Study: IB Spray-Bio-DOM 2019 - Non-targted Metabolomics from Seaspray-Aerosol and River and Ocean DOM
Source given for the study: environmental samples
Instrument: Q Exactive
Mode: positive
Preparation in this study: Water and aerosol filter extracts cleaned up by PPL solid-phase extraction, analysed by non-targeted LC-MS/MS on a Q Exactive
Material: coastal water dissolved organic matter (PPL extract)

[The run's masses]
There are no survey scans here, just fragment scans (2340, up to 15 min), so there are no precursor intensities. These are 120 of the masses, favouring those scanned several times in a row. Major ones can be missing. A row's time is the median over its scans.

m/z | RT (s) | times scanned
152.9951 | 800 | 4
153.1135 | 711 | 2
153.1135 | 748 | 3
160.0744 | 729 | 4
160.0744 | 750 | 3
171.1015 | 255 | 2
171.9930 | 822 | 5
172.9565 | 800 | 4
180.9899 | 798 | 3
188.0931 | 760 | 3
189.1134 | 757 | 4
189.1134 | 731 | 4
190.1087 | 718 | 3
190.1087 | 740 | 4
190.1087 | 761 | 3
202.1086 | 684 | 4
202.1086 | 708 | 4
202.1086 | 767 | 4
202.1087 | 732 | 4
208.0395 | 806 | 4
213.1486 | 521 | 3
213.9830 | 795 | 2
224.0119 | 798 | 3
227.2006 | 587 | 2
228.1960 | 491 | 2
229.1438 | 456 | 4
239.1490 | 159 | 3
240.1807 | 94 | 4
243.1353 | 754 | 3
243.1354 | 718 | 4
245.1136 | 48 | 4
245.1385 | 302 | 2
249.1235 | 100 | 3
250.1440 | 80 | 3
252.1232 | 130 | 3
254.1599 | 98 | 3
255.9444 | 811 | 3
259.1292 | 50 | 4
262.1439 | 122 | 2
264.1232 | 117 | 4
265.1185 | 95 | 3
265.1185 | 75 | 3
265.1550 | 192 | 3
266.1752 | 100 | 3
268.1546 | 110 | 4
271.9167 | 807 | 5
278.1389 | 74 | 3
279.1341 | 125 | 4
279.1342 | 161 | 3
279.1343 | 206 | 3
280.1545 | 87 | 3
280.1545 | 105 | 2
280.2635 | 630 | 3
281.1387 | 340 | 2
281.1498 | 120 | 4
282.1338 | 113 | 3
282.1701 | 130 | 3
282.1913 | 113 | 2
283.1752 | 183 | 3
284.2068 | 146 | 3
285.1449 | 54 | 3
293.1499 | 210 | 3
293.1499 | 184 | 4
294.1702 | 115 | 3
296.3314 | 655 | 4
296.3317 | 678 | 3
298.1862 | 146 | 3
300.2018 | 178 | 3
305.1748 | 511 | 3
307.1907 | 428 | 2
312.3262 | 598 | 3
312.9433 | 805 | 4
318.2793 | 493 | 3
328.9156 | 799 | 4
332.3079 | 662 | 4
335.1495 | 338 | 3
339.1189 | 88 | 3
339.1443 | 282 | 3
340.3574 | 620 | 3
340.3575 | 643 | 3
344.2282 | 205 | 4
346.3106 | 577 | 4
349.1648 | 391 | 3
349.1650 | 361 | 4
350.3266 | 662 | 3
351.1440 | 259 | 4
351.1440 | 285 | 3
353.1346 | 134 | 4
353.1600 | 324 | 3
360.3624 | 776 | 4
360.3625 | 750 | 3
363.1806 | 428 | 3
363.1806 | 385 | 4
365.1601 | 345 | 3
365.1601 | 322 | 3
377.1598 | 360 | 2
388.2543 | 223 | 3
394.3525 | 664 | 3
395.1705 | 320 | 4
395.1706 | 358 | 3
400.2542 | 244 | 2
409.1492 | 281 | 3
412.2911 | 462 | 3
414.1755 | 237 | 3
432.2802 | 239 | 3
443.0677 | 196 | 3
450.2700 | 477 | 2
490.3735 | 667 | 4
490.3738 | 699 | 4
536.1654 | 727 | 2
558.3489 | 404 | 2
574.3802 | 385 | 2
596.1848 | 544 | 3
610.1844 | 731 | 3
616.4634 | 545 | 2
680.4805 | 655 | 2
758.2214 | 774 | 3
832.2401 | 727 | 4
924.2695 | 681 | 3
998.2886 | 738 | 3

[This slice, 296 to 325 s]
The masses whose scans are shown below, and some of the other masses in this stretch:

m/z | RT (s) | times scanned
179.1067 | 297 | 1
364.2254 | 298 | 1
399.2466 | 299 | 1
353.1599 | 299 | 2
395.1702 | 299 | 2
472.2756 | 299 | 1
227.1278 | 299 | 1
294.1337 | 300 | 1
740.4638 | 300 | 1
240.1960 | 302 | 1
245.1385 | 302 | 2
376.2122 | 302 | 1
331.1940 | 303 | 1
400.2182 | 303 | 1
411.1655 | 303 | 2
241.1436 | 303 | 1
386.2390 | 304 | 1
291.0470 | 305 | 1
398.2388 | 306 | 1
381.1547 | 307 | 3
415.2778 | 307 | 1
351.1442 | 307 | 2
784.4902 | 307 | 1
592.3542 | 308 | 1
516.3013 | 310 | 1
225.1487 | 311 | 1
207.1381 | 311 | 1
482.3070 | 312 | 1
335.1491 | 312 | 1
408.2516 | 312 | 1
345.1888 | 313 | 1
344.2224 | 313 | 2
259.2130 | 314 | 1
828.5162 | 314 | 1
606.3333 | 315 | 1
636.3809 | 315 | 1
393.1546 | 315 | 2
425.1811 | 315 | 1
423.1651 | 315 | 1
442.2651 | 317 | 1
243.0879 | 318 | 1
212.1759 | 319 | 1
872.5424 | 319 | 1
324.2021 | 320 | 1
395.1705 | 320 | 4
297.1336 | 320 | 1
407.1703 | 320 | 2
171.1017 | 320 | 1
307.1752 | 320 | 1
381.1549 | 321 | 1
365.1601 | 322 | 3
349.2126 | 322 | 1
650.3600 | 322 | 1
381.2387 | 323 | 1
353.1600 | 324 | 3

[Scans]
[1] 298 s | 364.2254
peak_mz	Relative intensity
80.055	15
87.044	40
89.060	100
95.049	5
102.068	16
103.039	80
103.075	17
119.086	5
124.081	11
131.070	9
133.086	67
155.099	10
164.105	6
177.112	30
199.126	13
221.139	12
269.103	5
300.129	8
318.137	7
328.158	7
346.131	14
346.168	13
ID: Fragments with one fitting formula: 133.086 C6H13O3+, 131.070 C6H11O3+, 103.075 C5H11O2+, 103.039 C4H7O3+, 95.049 C6H7O+, 89.060 C4H9O2+, 87.044 C4H7O2+.

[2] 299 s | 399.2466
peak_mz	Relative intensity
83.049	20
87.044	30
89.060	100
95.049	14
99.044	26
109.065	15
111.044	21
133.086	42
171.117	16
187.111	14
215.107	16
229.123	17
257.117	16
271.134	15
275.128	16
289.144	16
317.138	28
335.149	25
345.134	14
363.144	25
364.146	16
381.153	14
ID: Fragments with one fitting formula: 171.117 C13H15+, 133.086 C6H13O3+, 111.044 C6H7O2+, 109.065 C7H9O+, 99.044 C5H7O2+, 95.049 C6H7O+, 89.060 C4H9O2+, 87.044 C4H7O2+, 83.049 C5H7O+.

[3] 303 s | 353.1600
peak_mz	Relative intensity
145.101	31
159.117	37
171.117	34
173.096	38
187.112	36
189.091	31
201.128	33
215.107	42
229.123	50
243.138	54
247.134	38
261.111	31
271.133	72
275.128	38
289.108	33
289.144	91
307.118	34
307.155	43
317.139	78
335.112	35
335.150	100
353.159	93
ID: Likely formula C18H24O7 ([M+H]+, ion C18H25O7+).
Peak formulas, by exact mass: 353.159 = C18H25O7+ (precursor); 335.150 = C18H23O6+; 317.139 = C18H21O5+; 307.155 = C17H23O5+; 307.118 = C16H19O6+; 289.144 = C17H21O4+; 289.108 = C16H17O5+; 275.128 = C16H19O4+; 271.133 = C17H19O3+; 247.134 = C15H19O3+; 243.138 = C16H19O2+; 229.123 = C15H17O2+; 215.107 = C14H15O2+; 201.128 = C14H17O+; 189.091 = C12H13O2+; 187.112 = C13H15O+; 173.096 = C12H13O+; 171.117 = C13H15+; 159.117 = C12H15+; 145.101 = C11H13+

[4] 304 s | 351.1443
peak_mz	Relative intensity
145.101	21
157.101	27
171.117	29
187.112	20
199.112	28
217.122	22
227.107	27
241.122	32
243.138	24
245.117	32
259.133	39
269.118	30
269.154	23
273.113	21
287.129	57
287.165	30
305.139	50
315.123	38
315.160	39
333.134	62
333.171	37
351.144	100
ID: Composition C18H23O7+; not identified further.
Peak formulas, by exact mass: 351.144 = C18H23O7+ (precursor); 333.134 = C18H21O6+; 315.123 = C18H19O5+; 305.139 = C17H21O5+; 287.129 = C17H19O4+; 273.113 = C16H17O4+; 269.118 = C17H17O3+; 259.133 = C16H19O3+; 245.117 = C15H17O3+; 243.138 = C16H19O2+; 241.122 = C16H17O2+; 227.107 = C15H15O2+; 217.122 = C14H17O2+; 199.112 = C14H15O+; 187.112 = C13H15O+; 171.117 = C13H15+; 157.101 = C12H13+; 145.101 = C11H13+

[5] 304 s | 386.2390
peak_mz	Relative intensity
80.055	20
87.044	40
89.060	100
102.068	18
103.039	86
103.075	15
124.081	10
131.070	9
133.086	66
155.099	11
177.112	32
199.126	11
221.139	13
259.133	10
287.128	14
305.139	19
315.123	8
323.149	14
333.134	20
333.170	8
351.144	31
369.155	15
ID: Likely formula C16H32O9 ([M+NH4]+, ion C16H36NO9+).
Peak formulas, by exact mass: 221.139 = C10H21O5+; 177.112 = C8H17O4+; 133.086 = C6H13O3+; 131.070 = C6H11O3+; 103.075 = C5H11O2+; 103.039 = C4H7O3+; 89.060 = C4H9O2+; 87.044 = C4H7O2+

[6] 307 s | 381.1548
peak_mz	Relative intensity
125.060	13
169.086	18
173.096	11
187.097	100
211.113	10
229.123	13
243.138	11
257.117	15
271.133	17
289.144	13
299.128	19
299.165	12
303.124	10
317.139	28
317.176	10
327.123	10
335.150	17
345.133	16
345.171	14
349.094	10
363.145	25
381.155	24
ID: Likely formula C19H24O8 ([M+H]+, ion C19H25O8+).
Peak formulas, by exact mass: 381.155 = C19H25O8+ (precursor); 363.145 = C19H23O7+; 345.133 = C19H21O6+; 335.150 = C18H23O6+; 327.123 = C19H19O5+; 317.139 = C18H21O5+; 299.128 = C18H19O4+; 289.144 = C17H21O4+; 271.133 = C17H19O3+; 257.117 = C16H17O3+; 243.138 = C16H19O2+; 229.123 = C15H17O2+; 211.113 = C15H15O+; 187.097 = C9H15O4+; 173.096 = C12H13O+; 169.086 = C9H13O3+; 125.060 = C7H9O2+

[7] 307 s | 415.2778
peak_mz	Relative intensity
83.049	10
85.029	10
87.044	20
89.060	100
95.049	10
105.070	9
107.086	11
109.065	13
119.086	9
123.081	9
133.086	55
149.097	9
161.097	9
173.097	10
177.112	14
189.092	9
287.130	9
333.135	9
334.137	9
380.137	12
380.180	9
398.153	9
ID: Fragments with one fitting formula: 133.086 C6H13O3+, 123.081 C8H11O+, 109.065 C7H9O+, 107.086 C8H11+, 105.070 C8H9+, 95.049 C6H7O+, 89.060 C4H9O2+, 87.044 C4H7O2+, 85.029 C4H5O2+, 83.049 C5H7O+.

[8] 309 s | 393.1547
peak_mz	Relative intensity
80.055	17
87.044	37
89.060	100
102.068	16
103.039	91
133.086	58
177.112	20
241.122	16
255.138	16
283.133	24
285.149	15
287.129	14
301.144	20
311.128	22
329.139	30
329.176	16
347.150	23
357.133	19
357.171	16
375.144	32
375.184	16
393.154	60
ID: Composition C20H25O8+; not identified further.
Peak formulas, by exact mass: 393.154 = C20H25O8+ (precursor); 375.144 = C20H23O7+; 357.133 = C20H21O6+; 347.150 = C19H23O6+; 329.139 = C19H21O5+; 311.128 = C19H19O4+; 301.144 = C18H21O4+; 285.149 = C18H21O3+; 283.133 = C18H19O3+; 255.138 = C17H19O2+; 241.122 = C16H17O2+; 177.112 = C8H17O4+; 133.086 = C6H13O3+; 103.039 = C4H7O3+; 89.060 = C4H9O2+; 87.044 = C4H7O2+

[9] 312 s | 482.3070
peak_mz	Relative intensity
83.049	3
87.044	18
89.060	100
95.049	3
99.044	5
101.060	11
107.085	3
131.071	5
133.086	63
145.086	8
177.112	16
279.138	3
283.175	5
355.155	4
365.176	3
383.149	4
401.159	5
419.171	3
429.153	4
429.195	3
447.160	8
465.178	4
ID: Fragments with one fitting formula: 145.086 C7H13O3+, 133.086 C6H13O3+, 101.060 C5H9O2+, 99.044 C5H7O2+, 89.060 C4H9O2+, 87.044 C4H7O2+.

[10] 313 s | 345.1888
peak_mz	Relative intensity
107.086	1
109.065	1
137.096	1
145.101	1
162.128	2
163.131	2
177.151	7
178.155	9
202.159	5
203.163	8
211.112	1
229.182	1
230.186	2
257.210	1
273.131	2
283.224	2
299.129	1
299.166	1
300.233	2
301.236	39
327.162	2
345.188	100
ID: Composition C15H30NaO7+; not identified further. Another ion of the same compound would help confirm this.

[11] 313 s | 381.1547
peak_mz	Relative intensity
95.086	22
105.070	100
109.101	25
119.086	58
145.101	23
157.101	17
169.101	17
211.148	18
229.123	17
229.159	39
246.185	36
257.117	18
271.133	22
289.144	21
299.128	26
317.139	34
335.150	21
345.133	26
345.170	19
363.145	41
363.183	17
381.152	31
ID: Likely formula C19H24O8 ([M+H]+, ion C19H25O8+).
Peak formulas, by exact mass: 381.152 = C19H25O8+ (precursor); 363.145 = C19H23O7+; 345.133 = C19H21O6+; 335.150 = C18H23O6+; 317.139 = C18H21O5+; 299.128 = C18H19O4+; 289.144 = C17H21O4+; 271.133 = C17H19O3+; 257.117 = C16H17O3+; 229.159 = C16H21O+; 229.123 = C15H17O2+; 211.148 = C16H19+; 169.101 = C13H13+; 157.101 = C12H13+; 145.101 = C11H13+; 119.086 = C9H11+; 109.101 = C8H13+; 105.070 = C8H9+; 95.086 = C7H11+

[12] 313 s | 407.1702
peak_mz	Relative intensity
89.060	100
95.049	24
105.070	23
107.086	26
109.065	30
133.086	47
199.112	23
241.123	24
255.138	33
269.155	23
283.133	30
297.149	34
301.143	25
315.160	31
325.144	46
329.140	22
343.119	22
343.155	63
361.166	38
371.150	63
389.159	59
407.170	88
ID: Composition C21H27O8+; not identified further.
Peak formulas, by exact mass: 407.170 = C21H27O8+ (precursor); 389.159 = C21H25O7+; 371.150 = C21H23O6+; 343.155 = C20H23O5+; 325.144 = C20H21O4+; 315.160 = C19H23O4+; 301.143 = C18H21O4+; 297.149 = C19H21O3+; 283.133 = C18H19O3+; 255.138 = C17H19O2+; 241.123 = C16H17O2+; 199.112 = C14H15O+; 133.086 = C6H13O3+; 109.065 = C7H9O+; 107.086 = C8H11+; 105.070 = C8H9+; 95.049 = C6H7O+; 89.060 = C4H9O2+

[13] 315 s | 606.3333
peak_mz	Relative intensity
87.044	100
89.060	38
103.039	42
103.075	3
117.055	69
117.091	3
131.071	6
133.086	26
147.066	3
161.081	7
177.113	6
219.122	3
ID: Likely formula C25H48O15 ([M+NH4]+, ion C25H52NO15+).
Peak formulas, by exact mass: 177.113 = C8H17O4+; 161.081 = C7H13O4+; 133.086 = C6H13O3+; 131.071 = C6H11O3+; 117.055 = C5H9O3+; 103.039 = C4H7O3+; 89.060 = C4H9O2+; 87.044 = C4H7O2+

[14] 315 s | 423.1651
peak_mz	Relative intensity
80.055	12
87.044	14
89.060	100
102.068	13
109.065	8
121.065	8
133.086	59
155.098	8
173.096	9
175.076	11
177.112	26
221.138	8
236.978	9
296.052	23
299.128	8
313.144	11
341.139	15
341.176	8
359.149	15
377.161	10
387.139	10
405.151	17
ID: Ion formula probably C21H27O9+.
Peak formulas, by exact mass: 359.149 = C20H23O6+; 341.139 = C20H21O5+; 313.144 = C19H21O4+; 299.128 = C18H19O4+; 296.052 = C13H12O8+•; 221.138 = C10H21O5+; 177.112 = C8H17O4+; 175.076 = C11H11O2+; 173.096 = C12H13O+; 133.086 = C6H13O3+; 121.065 = C8H9O+; 109.065 = C7H9O+; 89.060 = C4H9O2+; 87.044 = C4H7O2+

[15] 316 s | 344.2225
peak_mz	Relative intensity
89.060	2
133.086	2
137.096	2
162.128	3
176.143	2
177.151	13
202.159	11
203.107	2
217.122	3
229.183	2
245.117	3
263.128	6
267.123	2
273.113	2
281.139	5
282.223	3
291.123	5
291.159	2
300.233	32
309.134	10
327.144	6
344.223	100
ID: Composition C21H30NO3+; not identified further.
Peak formulas, by exact mass: 344.223 = C21H30NO3+ (precursor); 300.233 = C20H30NO+; 282.223 = C20H28N+; 245.117 = C15H17O3+; 217.122 = C14H17O2+; 203.107 = C13H15O2+; 202.159 = C14H20N+; 177.151 = C12H19N+•; 176.143 = C12H18N+; 162.128 = C11H16N+; 137.096 = C9H13O+

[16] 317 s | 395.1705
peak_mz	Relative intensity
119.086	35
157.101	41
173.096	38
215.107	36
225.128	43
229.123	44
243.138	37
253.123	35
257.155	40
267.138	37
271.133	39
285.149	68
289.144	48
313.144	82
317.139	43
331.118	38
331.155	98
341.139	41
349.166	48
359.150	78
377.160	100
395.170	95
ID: Likely formula C20H26O8 ([M+H]+, ion C20H27O8+).
Peak formulas, by exact mass: 395.170 = C20H27O8+ (precursor); 377.160 = C20H25O7+; 341.139 = C20H21O5+; 331.155 = C19H23O5+; 331.118 = C18H19O6+; 317.139 = C18H21O5+; 313.144 = C19H21O4+; 289.144 = C17H21O4+; 285.149 = C18H21O3+; 271.133 = C17H19O3+; 267.138 = C18H19O2+; 257.155 = C17H21O2+; 253.123 = C17H17O2+; 243.138 = C16H19O2+; 229.123 = C15H17O2+; 225.128 = C16H17O+; 215.107 = C14H15O2+; 173.096 = C12H13O+; 157.101 = C12H13+; 119.086 = C9H11+

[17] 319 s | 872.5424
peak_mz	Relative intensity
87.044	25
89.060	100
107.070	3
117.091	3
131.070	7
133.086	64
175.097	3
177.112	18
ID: [M+NH4]+ of C38H78O20, probably OCCOCCOCCOCCOCCOCCOCCOCCOCCOCCOCCOCCOCCOCCOCCOCCOCCOCCOCCO. Likely class: Organooxygen compounds.
Peak formulas, by exact mass: 177.112 = C8H17O4+ (piece *CCOCCOCCOCCO); 133.086 = C6H13O3+ (piece *CCOCCOCCO); 131.070 = C6H11O3+; 89.060 = C4H9O2+ (piece *CCOCCO); 87.044 = C4H7O2+
Ranked candidates for C38H78O20 [M+NH4]+: OCCOCCOCCOCCOCCOCCOCCOCCOCCOCCOCCOCCOCCOCCOCCOCCOCCOCCOCCO: 0.73; something else: 0.27

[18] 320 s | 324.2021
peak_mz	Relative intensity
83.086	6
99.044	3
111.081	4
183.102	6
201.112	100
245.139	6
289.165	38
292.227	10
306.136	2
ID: Likely formula C14H26O7 ([M+NH4]+, ion C14H30NO7+). Much of the strong signal is not assigned to this ion.

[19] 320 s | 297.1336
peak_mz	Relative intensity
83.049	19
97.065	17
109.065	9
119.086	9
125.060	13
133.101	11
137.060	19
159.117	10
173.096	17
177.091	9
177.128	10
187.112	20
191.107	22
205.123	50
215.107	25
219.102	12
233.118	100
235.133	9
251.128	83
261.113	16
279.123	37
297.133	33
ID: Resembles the [M+H]+ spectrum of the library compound (CC(C(=O)O)=C1CCC2(C)CCC(=O)C(C)C2C1=O, m/z 265.1434); the precursor differs by +O2. Formula C15H20O6, [M+H]+. The scaffold is a hypothesis.
Peak formulas, by exact mass: 297.133 = C15H21O6+ (precursor); 279.123 = C15H19O5+; 261.113 = C15H17O4+; 251.128 = C14H19O4+; 233.118 = C14H17O3+; 215.107 = C14H15O2+; 205.123 = C13H17O2+; 191.107 = C12H15O2+; 177.128 = C12H17O+; 177.091 = C11H13O2+; 173.096 = C12H13O+; 159.117 = C12H15+; 137.060 = C8H9O2+; 133.101 = C10H13+; 125.060 = C7H9O2+; 119.086 = C9H11+; 109.065 = C7H9O+; 97.065 = C6H9O+; 83.049 = C5H7O+

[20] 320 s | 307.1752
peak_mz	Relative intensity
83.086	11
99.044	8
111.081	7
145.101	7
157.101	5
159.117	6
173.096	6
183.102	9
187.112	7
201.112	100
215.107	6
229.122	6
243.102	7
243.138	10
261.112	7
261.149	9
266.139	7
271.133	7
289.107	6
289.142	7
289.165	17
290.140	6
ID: Comes out with scan 18, and the two masses fit one molecule, C14H26O7, as [M+NH4]+ there and [M+H]+ here. So this ion is probably C14H27O7+.
Peak formulas, by exact mass: 289.165 = C14H25O6+; 201.112 = C10H17O4+; 187.112 = C13H15O+; 173.096 = C12H13O+; 159.117 = C12H15+; 157.101 = C12H13+; 145.101 = C11H13+; 111.081 = C7H11O+; 99.044 = C5H7O2+; 83.086 = C6H11+

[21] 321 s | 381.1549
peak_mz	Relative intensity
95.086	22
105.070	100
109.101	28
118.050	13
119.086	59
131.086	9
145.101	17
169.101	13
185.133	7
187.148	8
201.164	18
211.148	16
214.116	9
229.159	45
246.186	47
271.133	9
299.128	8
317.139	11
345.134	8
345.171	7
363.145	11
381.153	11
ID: Likely formula C19H24O8 ([M+H]+, ion C19H25O8+).
Peak formulas, by exact mass: 381.153 = C19H25O8+ (precursor); 363.145 = C19H23O7+; 345.134 = C19H21O6+; 317.139 = C18H21O5+; 299.128 = C18H19O4+; 271.133 = C17H19O3+; 229.159 = C16H21O+; 211.148 = C16H19+; 201.164 = C15H21+; 187.148 = C14H19+; 185.133 = C14H17+; 169.101 = C13H13+; 145.101 = C11H13+; 131.086 = C10H11+; 119.086 = C9H11+; 109.101 = C8H13+; 105.070 = C8H9+; 95.086 = C7H11+

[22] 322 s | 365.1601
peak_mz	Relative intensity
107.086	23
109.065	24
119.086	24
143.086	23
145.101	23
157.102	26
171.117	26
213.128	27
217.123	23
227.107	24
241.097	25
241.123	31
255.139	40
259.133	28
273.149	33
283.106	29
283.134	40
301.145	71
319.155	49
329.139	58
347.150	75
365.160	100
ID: Likely formula C19H24O7 ([M+H]+, ion C19H25O7+).
Peak formulas, by exact mass: 365.160 = C19H25O7+ (precursor); 347.150 = C19H23O6+; 329.139 = C19H21O5+; 319.155 = C18H23O5+; 301.145 = C18H21O4+; 273.149 = C17H21O3+; 259.133 = C16H19O3+; 255.139 = C17H19O2+; 241.123 = C16H17O2+; 227.107 = C15H15O2+; 217.123 = C14H17O2+; 213.128 = C15H17O+; 171.117 = C13H15+; 157.102 = C12H13+; 145.101 = C11H13+; 143.086 = C11H11+; 119.086 = C9H11+; 109.065 = C7H9O+; 107.086 = C8H11+

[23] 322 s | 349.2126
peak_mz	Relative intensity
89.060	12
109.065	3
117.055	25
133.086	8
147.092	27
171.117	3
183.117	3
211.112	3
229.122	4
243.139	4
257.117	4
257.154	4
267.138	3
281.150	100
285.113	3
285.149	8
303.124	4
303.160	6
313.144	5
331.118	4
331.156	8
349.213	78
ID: Ion formula probably C19H29N2O4+.
Peak formulas, by exact mass: 349.213 = C19H29N2O4+ (precursor); 303.160 = C18H23O4+; 285.149 = C18H21O3+; 281.150 = C14H21N2O4+; 243.139 = C16H19O2+; 147.092 = C9H11N2+; 117.055 = C5H9O3+

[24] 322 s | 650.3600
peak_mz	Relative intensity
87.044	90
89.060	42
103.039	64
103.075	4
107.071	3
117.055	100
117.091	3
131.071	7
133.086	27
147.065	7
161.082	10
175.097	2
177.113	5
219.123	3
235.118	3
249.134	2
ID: Likely formula C27H52O16 ([M+NH4]+, ion C27H56NO16+).
Peak formulas, by exact mass: 177.113 = C8H17O4+; 161.082 = C7H13O4+; 147.065 = C6H11O4+; 133.086 = C6H13O3+; 131.071 = C6H11O3+; 117.055 = C5H9O3+; 103.075 = C5H11O2+; 103.039 = C4H7O3+; 89.060 = C4H9O2+; 87.044 = C4H7O2+

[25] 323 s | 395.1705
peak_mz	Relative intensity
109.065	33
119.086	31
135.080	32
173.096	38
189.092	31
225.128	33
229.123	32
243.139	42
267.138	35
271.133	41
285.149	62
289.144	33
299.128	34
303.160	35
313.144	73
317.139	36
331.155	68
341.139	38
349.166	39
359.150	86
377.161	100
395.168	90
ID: Likely formula C20H26O8 ([M+H]+, ion C20H27O8+). Likely class: Prenol lipids.
Peak formulas, by exact mass: 395.168 = C20H27O8+ (precursor); 377.161 = C20H25O7+; 359.150 = C20H23O6+; 341.139 = C20H21O5+; 331.155 = C19H23O5+; 317.139 = C18H21O5+; 313.144 = C19H21O4+; 303.160 = C18H23O4+; 299.128 = C18H19O4+; 289.144 = C17H21O4+; 285.149 = C18H21O3+; 271.133 = C17H19O3+; 267.138 = C18H19O2+; 243.139 = C16H19O2+; 229.123 = C15H17O2+; 225.128 = C16H17O+; 189.092 = C12H13O2+; 173.096 = C12H13O+; 135.080 = C9H11O+; 119.086 = C9H11+; 109.065 = C7H9O+

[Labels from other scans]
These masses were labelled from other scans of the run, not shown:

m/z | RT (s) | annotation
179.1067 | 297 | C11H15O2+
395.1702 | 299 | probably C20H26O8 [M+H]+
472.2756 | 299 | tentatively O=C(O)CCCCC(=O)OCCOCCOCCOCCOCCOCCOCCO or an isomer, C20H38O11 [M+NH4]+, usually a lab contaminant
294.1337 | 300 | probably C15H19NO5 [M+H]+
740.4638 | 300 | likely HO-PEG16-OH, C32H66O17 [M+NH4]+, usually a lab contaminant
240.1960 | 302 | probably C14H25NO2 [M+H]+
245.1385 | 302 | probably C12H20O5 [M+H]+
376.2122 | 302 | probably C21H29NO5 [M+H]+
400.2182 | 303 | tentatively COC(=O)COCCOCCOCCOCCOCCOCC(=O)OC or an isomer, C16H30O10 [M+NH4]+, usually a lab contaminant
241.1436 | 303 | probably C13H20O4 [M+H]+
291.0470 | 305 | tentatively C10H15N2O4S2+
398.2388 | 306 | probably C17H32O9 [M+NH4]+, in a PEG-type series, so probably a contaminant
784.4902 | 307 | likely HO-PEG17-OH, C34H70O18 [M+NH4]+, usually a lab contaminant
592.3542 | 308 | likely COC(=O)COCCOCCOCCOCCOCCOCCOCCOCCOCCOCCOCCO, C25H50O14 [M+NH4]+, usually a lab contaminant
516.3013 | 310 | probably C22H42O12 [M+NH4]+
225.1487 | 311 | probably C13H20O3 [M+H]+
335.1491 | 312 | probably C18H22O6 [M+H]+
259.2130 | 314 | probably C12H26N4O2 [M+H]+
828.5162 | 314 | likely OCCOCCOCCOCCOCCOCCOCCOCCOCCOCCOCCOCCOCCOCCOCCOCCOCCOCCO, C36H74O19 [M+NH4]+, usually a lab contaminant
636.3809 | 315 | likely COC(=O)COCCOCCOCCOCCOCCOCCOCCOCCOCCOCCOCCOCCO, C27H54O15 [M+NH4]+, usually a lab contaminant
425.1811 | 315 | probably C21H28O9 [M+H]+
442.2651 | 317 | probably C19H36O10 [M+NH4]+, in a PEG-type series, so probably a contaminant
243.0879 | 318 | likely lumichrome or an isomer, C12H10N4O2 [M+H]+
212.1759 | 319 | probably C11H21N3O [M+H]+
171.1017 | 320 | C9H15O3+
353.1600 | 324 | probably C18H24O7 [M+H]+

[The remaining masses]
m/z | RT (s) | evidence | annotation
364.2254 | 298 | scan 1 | unknown
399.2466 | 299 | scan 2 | unknown
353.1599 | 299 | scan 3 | probably C18H24O7 [M+H]+
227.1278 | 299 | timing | probably [M+H-H2O]+ of the molecule that gives 245.1385 (C12H20O5)
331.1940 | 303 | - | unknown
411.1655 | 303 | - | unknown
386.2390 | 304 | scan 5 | probably C16H32O9 [M+NH4]+
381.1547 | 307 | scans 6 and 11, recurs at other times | probably C19H24O8 [M+H]+ (perhaps background, or a peak's tail)
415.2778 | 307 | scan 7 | unknown
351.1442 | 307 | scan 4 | C18H23O7+
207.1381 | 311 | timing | probably [M+H-H2O]+ of the molecule that gives 225.1487 (C13H20O3)
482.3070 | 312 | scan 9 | unknown
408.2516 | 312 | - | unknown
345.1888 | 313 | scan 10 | probably C15H30NaO7+
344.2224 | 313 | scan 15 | C21H30NO3+
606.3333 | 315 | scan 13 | probably C25H48O15 [M+NH4]+
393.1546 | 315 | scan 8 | C20H25O8+
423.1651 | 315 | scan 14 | tentatively C21H27O9+
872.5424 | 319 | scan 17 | likely OCCOCCOCCOCCOCCOCCOCCOCCOCCOCCOCCOCCOCCOCCOCCOCCOCCOCCOCCO, C38H78O20 [M+NH4]+, usually a lab contaminant
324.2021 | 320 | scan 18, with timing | probably [M+NH4]+ of the molecule that gives 307.1752 (C14H26O7)
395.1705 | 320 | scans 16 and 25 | probably C20H26O8 [M+H]+
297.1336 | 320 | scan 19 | probably C15H20O6 [M+H]+
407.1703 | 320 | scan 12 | C21H27O8+
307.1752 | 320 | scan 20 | probably C14H26O7 [M+H]+
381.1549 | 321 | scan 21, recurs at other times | probably C19H24O8 [M+H]+ (perhaps background, or a peak's tail)
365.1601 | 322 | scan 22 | probably C19H24O7 [M+H]+
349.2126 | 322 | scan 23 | tentatively C19H29N2O4+
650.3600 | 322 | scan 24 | probably C27H52O16 [M+NH4]+
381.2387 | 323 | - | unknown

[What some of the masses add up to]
- At 302 s, 2 masses probably come from one molecule, C12H20O5: 245.1385 [M+H]+ and 227.1278 [M+H-H2O]+.
- At 311 s, 2 masses probably come from one molecule, C13H20O3: 225.1487 [M+H]+ and 207.1381 [M+H-H2O]+.
- At 320 s, 2 masses probably come from one molecule, C14H26O7: 307.1752 [M+H]+ and 324.2021 [M+NH4]+.